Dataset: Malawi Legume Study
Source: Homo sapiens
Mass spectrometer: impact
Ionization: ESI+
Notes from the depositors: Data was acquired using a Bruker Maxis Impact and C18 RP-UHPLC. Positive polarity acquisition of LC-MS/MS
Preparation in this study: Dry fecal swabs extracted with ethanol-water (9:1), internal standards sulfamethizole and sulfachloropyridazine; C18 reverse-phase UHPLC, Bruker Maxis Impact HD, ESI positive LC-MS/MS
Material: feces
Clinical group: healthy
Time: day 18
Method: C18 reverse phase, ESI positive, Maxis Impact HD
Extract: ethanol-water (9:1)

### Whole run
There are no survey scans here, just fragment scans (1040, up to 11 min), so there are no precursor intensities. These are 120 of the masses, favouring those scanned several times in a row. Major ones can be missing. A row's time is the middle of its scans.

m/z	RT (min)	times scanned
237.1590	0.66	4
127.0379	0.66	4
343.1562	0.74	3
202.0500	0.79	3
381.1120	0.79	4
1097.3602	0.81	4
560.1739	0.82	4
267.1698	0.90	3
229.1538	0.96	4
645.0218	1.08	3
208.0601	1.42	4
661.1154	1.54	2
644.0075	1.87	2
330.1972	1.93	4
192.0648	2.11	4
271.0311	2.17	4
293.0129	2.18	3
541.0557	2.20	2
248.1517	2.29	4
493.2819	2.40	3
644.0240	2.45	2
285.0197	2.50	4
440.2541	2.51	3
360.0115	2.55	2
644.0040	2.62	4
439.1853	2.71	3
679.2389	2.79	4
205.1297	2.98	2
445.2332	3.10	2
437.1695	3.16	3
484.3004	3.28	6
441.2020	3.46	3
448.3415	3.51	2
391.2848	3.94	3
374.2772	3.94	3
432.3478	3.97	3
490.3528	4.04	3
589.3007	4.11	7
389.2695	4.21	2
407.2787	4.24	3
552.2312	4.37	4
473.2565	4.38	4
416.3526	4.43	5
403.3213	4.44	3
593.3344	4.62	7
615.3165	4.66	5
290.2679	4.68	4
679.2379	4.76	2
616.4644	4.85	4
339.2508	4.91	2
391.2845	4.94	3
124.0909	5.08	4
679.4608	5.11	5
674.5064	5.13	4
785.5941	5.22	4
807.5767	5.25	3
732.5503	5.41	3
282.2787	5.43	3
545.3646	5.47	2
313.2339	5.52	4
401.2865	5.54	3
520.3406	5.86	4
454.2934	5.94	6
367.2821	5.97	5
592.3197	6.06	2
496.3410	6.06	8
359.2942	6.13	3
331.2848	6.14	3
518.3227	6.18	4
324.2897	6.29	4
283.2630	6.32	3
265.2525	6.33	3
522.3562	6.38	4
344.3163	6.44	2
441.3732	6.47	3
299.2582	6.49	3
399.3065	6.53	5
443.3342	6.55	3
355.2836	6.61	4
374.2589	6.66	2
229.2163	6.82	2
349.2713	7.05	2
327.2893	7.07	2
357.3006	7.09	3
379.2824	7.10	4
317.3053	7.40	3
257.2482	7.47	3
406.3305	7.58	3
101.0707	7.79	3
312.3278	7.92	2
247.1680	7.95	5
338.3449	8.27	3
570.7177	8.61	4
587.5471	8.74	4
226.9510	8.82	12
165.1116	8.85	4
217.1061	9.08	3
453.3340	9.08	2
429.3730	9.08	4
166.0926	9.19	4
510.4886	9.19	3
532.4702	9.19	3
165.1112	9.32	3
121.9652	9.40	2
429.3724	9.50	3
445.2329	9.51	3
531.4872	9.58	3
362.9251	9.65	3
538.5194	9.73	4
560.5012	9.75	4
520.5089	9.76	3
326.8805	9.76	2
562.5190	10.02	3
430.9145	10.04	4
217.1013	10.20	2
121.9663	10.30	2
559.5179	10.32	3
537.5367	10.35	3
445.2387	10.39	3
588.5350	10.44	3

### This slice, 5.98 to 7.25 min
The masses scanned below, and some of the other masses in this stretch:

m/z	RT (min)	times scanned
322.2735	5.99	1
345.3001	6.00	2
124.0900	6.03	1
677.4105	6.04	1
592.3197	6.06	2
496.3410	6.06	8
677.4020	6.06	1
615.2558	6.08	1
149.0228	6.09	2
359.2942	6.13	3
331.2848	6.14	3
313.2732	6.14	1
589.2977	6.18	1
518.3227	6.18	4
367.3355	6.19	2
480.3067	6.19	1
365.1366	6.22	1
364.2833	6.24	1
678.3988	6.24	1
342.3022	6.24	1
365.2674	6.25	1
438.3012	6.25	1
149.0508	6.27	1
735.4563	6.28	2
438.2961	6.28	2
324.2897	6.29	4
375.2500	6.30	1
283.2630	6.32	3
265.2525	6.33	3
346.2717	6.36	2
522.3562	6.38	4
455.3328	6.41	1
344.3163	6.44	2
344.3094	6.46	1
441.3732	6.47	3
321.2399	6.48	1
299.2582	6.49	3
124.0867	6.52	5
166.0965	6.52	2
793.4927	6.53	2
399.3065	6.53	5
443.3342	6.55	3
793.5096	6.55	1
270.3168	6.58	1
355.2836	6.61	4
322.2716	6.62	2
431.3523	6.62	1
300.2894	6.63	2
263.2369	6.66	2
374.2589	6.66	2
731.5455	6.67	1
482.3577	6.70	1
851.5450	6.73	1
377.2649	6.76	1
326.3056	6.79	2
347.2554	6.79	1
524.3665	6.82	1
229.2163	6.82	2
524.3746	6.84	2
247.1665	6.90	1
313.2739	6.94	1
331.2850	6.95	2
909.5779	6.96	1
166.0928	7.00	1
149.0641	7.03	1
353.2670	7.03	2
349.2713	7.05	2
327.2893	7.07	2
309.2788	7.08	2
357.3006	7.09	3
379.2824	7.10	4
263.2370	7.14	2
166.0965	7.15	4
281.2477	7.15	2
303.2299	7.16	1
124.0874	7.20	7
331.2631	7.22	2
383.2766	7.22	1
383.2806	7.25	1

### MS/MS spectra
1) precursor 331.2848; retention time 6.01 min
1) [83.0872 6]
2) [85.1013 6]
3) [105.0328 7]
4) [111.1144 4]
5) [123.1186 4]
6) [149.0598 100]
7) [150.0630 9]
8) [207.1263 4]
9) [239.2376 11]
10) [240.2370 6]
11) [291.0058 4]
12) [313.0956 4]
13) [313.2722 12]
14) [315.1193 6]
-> Ion formula C19H39O4+; adduct and structure open. A better scan would help confirm this.

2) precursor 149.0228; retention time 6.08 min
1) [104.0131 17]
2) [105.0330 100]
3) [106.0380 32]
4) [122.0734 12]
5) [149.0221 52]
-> Tentative composition C8H5O3+.
Annotated peaks:
m/z 149.0221 C8H5O3+ (precursor)
m/z 105.0330 C7H5O+ (loss of CO2)

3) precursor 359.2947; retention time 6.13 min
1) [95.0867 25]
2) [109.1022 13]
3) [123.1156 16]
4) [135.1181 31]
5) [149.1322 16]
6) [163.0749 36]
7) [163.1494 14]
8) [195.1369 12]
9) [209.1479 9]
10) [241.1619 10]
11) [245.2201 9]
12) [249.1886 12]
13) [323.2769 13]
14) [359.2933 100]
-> Ion formula C24H39O2+; adduct and structure open.

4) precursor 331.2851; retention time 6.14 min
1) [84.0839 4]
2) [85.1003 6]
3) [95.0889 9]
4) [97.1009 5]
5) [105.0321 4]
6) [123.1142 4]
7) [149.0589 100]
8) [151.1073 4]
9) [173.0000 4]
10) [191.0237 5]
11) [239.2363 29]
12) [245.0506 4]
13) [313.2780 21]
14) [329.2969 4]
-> Ion formula C19H39O4+; adduct and structure open. A better scan would help confirm this.

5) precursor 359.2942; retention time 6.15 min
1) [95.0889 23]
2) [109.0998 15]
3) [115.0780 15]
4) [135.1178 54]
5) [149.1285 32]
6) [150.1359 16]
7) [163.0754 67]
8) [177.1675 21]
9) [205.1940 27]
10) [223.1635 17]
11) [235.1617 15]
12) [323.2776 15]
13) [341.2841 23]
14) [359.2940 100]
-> Ion formula C24H39O2+; adduct and structure open.

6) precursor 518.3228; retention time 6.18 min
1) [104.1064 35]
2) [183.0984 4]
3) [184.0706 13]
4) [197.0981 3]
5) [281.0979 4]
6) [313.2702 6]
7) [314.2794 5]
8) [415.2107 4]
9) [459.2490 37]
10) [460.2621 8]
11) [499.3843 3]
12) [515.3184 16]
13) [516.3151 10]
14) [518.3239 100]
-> Probably LPC 16:0, C24H50NO7P, as [M+Na]+.
Annotated peaks:
m/z 518.3239 C24H50NNaO7P+ (precursor)
m/z 459.2490 C21H41NaO7P+ (loss of C3H9N)
m/z 183.0984 C8H16NaO3+
m/z 104.1064 C5H14NO+

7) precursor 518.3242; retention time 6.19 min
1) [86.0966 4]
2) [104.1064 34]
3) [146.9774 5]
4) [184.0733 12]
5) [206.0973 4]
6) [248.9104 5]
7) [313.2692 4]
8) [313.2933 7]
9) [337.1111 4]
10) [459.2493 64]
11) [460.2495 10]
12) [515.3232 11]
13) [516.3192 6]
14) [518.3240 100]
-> Probably LPC 16:0, C24H50NO7P, as [M+Na]+.
Annotated peaks:
m/z 518.3240 C24H50NNaO7P+ (precursor)
m/z 459.2493 C21H41NaO7P+ (loss of C3H9N)
m/z 104.1064 C5H14NO+
m/z 86.0966 C5H12N+

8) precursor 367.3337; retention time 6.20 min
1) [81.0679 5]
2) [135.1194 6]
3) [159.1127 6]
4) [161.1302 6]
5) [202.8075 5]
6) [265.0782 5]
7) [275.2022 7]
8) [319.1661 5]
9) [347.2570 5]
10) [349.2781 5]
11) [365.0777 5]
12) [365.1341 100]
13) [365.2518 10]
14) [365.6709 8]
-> Tentative composition C27H43+. A better scan would help confirm this. Some main peaks are unassigned, so the spectrum may be mixed.

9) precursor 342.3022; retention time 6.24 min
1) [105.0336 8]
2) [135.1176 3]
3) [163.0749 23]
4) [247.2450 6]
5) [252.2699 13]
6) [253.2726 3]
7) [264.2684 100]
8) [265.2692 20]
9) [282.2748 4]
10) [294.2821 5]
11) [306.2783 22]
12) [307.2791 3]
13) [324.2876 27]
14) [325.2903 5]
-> Tentative: Cer 18:1;O2/2:0 (C20H39NO3, [M+H]+).
Annotated peaks:
m/z 324.2876 C20H38NO2+ (loss of H2O)
m/z 306.2783 C20H36NO+ (loss of 2 H2O)
m/z 264.2684 C18H34N+ (loss of C2H6O3)
m/z 252.2699 C17H34N+ (loss of C3H6O3)
m/z 135.1176 C10H15+

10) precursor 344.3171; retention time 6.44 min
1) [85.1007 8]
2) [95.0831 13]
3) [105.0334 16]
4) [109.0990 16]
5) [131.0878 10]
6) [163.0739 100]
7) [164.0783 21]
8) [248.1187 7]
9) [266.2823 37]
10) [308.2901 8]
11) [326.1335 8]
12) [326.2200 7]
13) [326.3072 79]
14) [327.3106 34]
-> Ion formula C20H42NO3+; adduct and structure open.

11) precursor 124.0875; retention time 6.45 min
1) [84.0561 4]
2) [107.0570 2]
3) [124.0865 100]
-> Tentative composition C6H10N3+. A better scan would help confirm this.
Annotated peaks:
m/z 124.0865 C6H10N3+ (precursor)
m/z 84.0561 C3H6N3+ (loss of C3H4)
Candidates for C6H9N3 [M+H]+, with the chance of each:
2-amino-4,6-dimethylpyrimidine, Cc1cc(C)nc(N)n1, p=0.26
2,5-dimethylpyrimidin-4-amine, Cc1ncc(C)c(N)n1, p=0.05
3,3'-Iminobispropanenitrile, N#CCCNCCC#N, p=0.03
something else, p=0.66

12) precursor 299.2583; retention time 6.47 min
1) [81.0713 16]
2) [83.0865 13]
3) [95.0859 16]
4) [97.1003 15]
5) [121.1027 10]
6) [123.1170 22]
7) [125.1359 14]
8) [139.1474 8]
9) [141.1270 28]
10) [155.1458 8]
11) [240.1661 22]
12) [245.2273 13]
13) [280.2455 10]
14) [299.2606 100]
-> Ion formula C18H35O3+; adduct and structure open.

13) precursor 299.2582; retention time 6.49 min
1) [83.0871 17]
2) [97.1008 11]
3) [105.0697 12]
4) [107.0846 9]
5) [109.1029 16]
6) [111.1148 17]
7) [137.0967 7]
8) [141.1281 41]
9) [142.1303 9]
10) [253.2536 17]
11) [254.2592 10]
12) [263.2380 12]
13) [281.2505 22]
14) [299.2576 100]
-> Likely formula C18H34O3 ([M+H]+, ion C18H35O3+).

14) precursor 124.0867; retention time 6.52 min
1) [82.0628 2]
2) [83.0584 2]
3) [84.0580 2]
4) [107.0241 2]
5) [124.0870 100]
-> Ion formula C6H10N3+; adduct and structure open.

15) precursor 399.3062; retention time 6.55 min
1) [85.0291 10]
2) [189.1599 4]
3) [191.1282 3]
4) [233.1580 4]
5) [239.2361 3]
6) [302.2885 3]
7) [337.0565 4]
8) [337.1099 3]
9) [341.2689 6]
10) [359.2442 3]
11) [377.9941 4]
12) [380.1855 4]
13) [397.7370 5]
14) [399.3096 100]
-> Tentative composition C21H44NaO5+. This ion alone may not settle the call.

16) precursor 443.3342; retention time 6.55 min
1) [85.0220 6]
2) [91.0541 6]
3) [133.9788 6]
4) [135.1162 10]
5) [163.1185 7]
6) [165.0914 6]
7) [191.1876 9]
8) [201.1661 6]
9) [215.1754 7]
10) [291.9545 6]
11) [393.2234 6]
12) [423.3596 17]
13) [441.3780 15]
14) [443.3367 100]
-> Low-mass fragments fit 91.0541 C7H7+. Often a marker: 91.0541 (benzyl or tropylium); isomers are possible.

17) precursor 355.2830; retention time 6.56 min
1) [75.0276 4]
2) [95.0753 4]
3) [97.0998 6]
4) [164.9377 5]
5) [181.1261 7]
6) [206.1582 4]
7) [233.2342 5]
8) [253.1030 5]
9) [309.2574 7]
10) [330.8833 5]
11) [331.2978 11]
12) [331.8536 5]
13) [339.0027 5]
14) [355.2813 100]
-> Tentative composition C21H39O4+. A better scan would help confirm this.

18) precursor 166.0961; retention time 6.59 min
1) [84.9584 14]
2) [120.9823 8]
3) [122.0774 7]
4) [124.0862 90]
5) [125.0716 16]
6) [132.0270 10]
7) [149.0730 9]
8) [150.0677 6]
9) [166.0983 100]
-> Mass differences fit C2H2O to 124.0862.

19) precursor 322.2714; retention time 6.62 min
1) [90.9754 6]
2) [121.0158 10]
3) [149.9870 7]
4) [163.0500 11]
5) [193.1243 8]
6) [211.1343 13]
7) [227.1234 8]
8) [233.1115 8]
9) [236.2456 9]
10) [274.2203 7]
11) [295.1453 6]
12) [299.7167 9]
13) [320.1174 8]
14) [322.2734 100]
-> Tentative composition C20H36NO2+. A better scan would help confirm this.

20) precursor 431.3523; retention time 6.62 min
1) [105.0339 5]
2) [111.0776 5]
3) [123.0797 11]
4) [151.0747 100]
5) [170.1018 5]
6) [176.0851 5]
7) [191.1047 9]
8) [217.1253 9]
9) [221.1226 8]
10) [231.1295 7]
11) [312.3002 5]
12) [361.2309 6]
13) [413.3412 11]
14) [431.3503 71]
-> Ion formula C28H47O3+; adduct and structure open.
Annotated peaks:
m/z 431.3503 C28H47O3+ (precursor)
m/z 413.3412 C28H45O2+ (loss of H2O)
m/z 151.0747 C9H11O2+
m/z 123.0797 C8H11O+
m/z 105.0339 C7H5O+

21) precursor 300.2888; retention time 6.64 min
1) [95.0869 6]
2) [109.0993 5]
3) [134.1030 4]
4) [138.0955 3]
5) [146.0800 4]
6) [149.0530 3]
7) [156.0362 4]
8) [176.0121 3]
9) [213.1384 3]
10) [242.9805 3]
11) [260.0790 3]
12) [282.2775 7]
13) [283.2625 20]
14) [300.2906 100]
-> Tentatively Palmitoylethanolamide, CCCCCCCCCCCCCCCC(=O)NCCO or a related isomer (C18H37NO2, [M+H]+).

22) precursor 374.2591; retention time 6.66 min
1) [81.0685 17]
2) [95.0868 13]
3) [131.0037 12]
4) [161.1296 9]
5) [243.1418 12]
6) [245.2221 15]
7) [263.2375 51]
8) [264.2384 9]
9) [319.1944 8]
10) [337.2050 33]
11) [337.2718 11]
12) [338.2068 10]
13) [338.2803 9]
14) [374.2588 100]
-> Mass differences fit HCl to 338.2803. Low-mass fragments fit 95.0868 C7H11+.

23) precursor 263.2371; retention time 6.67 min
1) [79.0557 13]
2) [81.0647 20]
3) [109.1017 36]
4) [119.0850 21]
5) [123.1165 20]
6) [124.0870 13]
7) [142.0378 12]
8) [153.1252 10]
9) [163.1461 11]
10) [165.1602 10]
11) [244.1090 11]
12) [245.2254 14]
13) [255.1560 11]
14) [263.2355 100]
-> Ion formula C18H31O+; adduct and structure open. May be an in-source fragment.

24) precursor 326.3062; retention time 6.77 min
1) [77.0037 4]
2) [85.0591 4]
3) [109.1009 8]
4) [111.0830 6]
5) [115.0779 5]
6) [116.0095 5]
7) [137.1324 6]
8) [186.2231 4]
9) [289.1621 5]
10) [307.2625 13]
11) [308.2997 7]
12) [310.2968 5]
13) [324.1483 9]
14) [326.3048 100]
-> Ion formula C20H40NO2+; adduct and structure open.

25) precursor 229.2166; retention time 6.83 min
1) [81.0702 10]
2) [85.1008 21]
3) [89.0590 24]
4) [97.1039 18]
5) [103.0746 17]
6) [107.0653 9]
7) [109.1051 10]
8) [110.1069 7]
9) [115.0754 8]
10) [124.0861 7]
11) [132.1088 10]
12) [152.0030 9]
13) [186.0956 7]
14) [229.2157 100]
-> Ion formula C14H29O2+; adduct and structure open.

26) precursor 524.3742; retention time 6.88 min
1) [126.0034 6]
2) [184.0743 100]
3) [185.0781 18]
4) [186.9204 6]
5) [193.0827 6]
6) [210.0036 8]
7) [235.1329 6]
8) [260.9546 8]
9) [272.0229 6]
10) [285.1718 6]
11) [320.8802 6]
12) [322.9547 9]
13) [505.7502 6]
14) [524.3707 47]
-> Tentative composition C26H55NO7P+. Likely class: Glycerophospholipids.
Annotated peaks:
m/z 524.3707 C26H55NO7P+ (precursor)
m/z 235.1329 C14H19O3+

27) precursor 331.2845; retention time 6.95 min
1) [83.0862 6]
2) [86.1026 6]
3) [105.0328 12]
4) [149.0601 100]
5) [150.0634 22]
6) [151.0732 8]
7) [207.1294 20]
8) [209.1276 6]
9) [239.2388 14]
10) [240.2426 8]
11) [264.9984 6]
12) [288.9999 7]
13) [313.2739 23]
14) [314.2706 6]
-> Ion formula C19H39O4+; adduct and structure open. A better scan would help confirm this.

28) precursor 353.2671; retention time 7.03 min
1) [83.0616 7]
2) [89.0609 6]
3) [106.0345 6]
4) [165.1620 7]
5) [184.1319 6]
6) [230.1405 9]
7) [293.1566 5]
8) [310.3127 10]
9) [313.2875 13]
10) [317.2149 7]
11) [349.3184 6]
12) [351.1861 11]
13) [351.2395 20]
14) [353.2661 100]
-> Tentative composition C21H37O4+. A better scan would help confirm this.

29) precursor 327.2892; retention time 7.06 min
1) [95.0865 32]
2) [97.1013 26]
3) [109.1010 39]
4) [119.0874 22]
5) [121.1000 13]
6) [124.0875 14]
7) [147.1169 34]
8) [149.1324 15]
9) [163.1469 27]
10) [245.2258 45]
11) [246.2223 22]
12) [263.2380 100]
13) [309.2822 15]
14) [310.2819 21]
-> Ion formula C20H39O3+; adduct and structure open.
Annotated peaks:
m/z 263.2380 C18H31O+
m/z 245.2258 C18H29+
m/z 163.1469 C12H19+
m/z 149.1324 C11H17+
m/z 147.1169 C11H15+
m/z 121.1000 C9H13+
m/z 109.1010 C8H13+
m/z 97.1013 C7H13+
m/z 95.0865 C7H11+

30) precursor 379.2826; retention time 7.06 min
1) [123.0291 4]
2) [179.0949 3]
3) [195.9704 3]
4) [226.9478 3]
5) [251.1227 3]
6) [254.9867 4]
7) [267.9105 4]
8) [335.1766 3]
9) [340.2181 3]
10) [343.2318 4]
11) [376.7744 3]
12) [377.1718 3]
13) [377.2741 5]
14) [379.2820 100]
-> Tentative composition C23H39O4+. A better scan would help confirm this.

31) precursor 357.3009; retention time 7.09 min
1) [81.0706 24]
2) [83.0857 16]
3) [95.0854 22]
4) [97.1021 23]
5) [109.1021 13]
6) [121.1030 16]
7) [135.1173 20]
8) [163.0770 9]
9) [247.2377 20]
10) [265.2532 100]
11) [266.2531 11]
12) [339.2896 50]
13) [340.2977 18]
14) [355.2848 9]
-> [M+H]+ of C21H40O4. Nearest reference: MG 18:1; the fit is partial. The chain is known only by its carbons and double bonds.
Annotated peaks:
m/z 339.2896 C21H39O3+ (loss of H2O)
m/z 265.2532 C18H33O+ (loss of C3H8O3)
m/z 135.1173 C10H15+
m/z 109.1021 C8H13+
m/z 97.1021 C7H13+
m/z 95.0854 C7H11+
m/z 83.0857 C6H11+
m/z 81.0706 C6H9+

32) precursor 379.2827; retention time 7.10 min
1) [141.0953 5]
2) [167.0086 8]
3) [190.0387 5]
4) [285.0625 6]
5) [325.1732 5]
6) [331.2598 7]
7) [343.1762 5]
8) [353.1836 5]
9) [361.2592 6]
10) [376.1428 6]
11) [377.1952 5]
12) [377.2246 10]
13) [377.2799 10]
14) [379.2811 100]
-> Elutes with scan 31, and together they fit one molecule, C21H40O4, as [M+H]+ there and [M+Na]+ here. From this scan alone: Tentative composition C23H39O4+. A better scan would help confirm this.

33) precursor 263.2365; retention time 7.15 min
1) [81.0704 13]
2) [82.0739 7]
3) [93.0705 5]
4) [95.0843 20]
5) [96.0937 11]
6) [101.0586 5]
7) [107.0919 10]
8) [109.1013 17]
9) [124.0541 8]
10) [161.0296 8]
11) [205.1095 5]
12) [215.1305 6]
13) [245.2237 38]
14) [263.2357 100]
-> Ion formula C18H31O+; adduct and structure open.

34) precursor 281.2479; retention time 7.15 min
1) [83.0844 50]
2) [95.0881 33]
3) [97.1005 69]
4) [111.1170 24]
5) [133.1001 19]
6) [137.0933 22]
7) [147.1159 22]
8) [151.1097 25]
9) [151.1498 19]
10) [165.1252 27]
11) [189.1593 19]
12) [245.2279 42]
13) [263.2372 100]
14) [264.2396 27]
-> Likely formula C18H32O2 ([M+H]+, ion C18H33O2+). Likely class: Fatty Acyls.
Annotated peaks:
m/z 263.2372 C18H31O+ (loss of H2O)
m/z 245.2279 C18H29+ (loss of 2 H2O)
m/z 147.1159 C11H15+
m/z 133.1001 C10H13+
m/z 111.1170 C8H15+
m/z 97.1005 C7H13+
m/z 83.0844 C6H11+

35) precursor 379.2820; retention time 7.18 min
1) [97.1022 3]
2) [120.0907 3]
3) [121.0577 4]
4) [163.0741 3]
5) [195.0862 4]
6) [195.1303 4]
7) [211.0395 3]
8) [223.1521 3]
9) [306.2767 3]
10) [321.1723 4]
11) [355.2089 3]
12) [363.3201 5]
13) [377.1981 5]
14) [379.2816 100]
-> Appears at about the same time as scan 31, and the two masses fit one molecule, C21H40O4, as [M+H]+ there and [M+Na]+ here. The ion is then C21H40NaO4+.

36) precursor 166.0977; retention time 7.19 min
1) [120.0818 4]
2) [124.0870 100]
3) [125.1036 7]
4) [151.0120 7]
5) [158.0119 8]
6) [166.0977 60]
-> Likely formula C8H11N3O ([M+H]+, ion C8H12N3O+).
Annotated peaks:
m/z 166.0977 C8H12N3O+ (precursor)
m/z 124.0870 C6H10N3+ (loss of C2H2O)

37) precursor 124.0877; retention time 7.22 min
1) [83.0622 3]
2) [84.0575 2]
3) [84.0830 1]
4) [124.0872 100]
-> Tentative composition C6H10N3+. A better scan would help confirm this.

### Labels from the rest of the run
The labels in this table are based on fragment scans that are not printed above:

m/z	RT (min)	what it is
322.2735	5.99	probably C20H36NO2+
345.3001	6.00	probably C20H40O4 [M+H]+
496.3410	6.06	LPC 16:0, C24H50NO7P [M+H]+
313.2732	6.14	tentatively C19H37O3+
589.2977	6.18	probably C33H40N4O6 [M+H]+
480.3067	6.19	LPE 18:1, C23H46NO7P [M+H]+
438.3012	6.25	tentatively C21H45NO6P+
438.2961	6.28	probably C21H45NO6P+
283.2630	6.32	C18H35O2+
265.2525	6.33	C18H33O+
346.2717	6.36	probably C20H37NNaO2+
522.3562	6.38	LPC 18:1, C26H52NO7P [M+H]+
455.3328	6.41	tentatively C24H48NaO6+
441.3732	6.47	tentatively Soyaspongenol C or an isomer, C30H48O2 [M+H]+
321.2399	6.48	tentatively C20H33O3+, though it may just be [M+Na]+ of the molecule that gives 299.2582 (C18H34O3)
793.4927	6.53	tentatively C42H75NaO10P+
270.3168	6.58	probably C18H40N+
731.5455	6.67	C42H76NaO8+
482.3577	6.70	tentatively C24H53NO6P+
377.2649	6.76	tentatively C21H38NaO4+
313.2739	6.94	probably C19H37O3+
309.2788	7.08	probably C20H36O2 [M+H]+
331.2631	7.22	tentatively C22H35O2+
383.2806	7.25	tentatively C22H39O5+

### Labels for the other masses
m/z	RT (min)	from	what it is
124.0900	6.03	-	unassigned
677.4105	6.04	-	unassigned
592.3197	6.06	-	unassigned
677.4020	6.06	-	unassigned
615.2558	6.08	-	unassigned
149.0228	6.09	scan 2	tentatively C8H5O3+
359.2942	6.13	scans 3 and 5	probably C24H39O2+
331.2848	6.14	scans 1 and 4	probably C19H39O4+
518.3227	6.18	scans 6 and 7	likely LPC 16:0, C24H50NO7P [M+Na]+
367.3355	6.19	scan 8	tentatively C27H43+ (the spectrum may be mixed)
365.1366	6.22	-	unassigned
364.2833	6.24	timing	probably [M+Na]+ of the molecule that gives 342.3022 (tentatively Cer 18:1;O2/2:0 or an isomer)
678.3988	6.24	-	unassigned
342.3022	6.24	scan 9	tentatively Cer 18:1;O2/2:0 or an isomer, C20H39NO3 [M+H]+
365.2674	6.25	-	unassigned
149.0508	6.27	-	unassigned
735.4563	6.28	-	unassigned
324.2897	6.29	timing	probably [M+H-H2O]+ of the molecule that gives 342.3022 (tentatively Cer 18:1;O2/2:0 or an isomer)
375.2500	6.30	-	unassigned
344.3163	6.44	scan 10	probably C20H42NO3+
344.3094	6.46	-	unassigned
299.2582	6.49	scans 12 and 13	probably C18H34O3 [M+H]+
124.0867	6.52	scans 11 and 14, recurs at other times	tentatively C6H10N3+ (perhaps background, or a peak's tail)
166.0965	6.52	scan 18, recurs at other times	unassigned (perhaps background, or a peak's tail)
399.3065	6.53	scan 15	tentatively C21H44NaO5+
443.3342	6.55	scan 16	unassigned
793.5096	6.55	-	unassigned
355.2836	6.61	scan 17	tentatively C21H39O4+
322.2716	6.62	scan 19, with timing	tentatively C20H36NO2+, though it may just be [M+Na]+ of the molecule that gives 300.2894 (tentatively Palmitoylethanolamide or an isomer)
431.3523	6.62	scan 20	C28H47O3+
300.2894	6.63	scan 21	tentatively Palmitoylethanolamide or an isomer, C18H37NO2 [M+H]+
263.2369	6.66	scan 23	probably C18H31O+
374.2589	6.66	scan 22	unassigned
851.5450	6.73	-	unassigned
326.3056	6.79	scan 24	probably C20H40NO2+
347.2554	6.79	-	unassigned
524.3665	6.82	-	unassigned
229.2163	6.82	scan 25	probably C14H29O2+
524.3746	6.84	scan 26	tentatively C26H55NO7P+
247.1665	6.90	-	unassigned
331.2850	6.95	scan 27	probably C19H39O4+
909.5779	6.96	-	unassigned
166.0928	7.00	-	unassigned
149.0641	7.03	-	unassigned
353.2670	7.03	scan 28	tentatively C21H37O4+
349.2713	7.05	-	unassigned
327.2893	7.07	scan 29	C20H39O3+
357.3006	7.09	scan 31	tentatively MG 18:1 or an isomer, C21H40O4 [M+H]+
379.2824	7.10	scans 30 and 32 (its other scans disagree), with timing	tentatively C23H39O4+, though it may just be [M+Na]+ of the molecule that gives 357.3006 (tentatively MG 18:1 or an isomer)
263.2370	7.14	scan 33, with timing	probably [M+H-H2O]+ of the molecule that gives 281.2477 (C18H32O2)
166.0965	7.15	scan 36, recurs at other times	probably C8H11N3O [M+H]+ (perhaps background, or a peak's tail)
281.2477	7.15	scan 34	probably C18H32O2 [M+H]+
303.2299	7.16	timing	probably [M+Na]+ of the molecule that gives 281.2477 (C18H32O2)
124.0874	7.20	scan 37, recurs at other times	tentatively C6H10N3+ (perhaps background, or a peak's tail)
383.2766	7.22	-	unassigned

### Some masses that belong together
- At 6.24 min, 3 masses probably come from one molecule, tentatively Cer 18:1;O2/2:0 or an isomer (C20H39NO3): 342.3022 [M+H]+, 364.2833 [M+Na]+ and 324.2897 [M+H-H2O]+.
- At 7.15 min, 3 masses probably come from one molecule, C18H32O2: 281.2477 [M+H]+, 303.2299 [M+Na]+ and 263.2370 [M+H-H2O]+.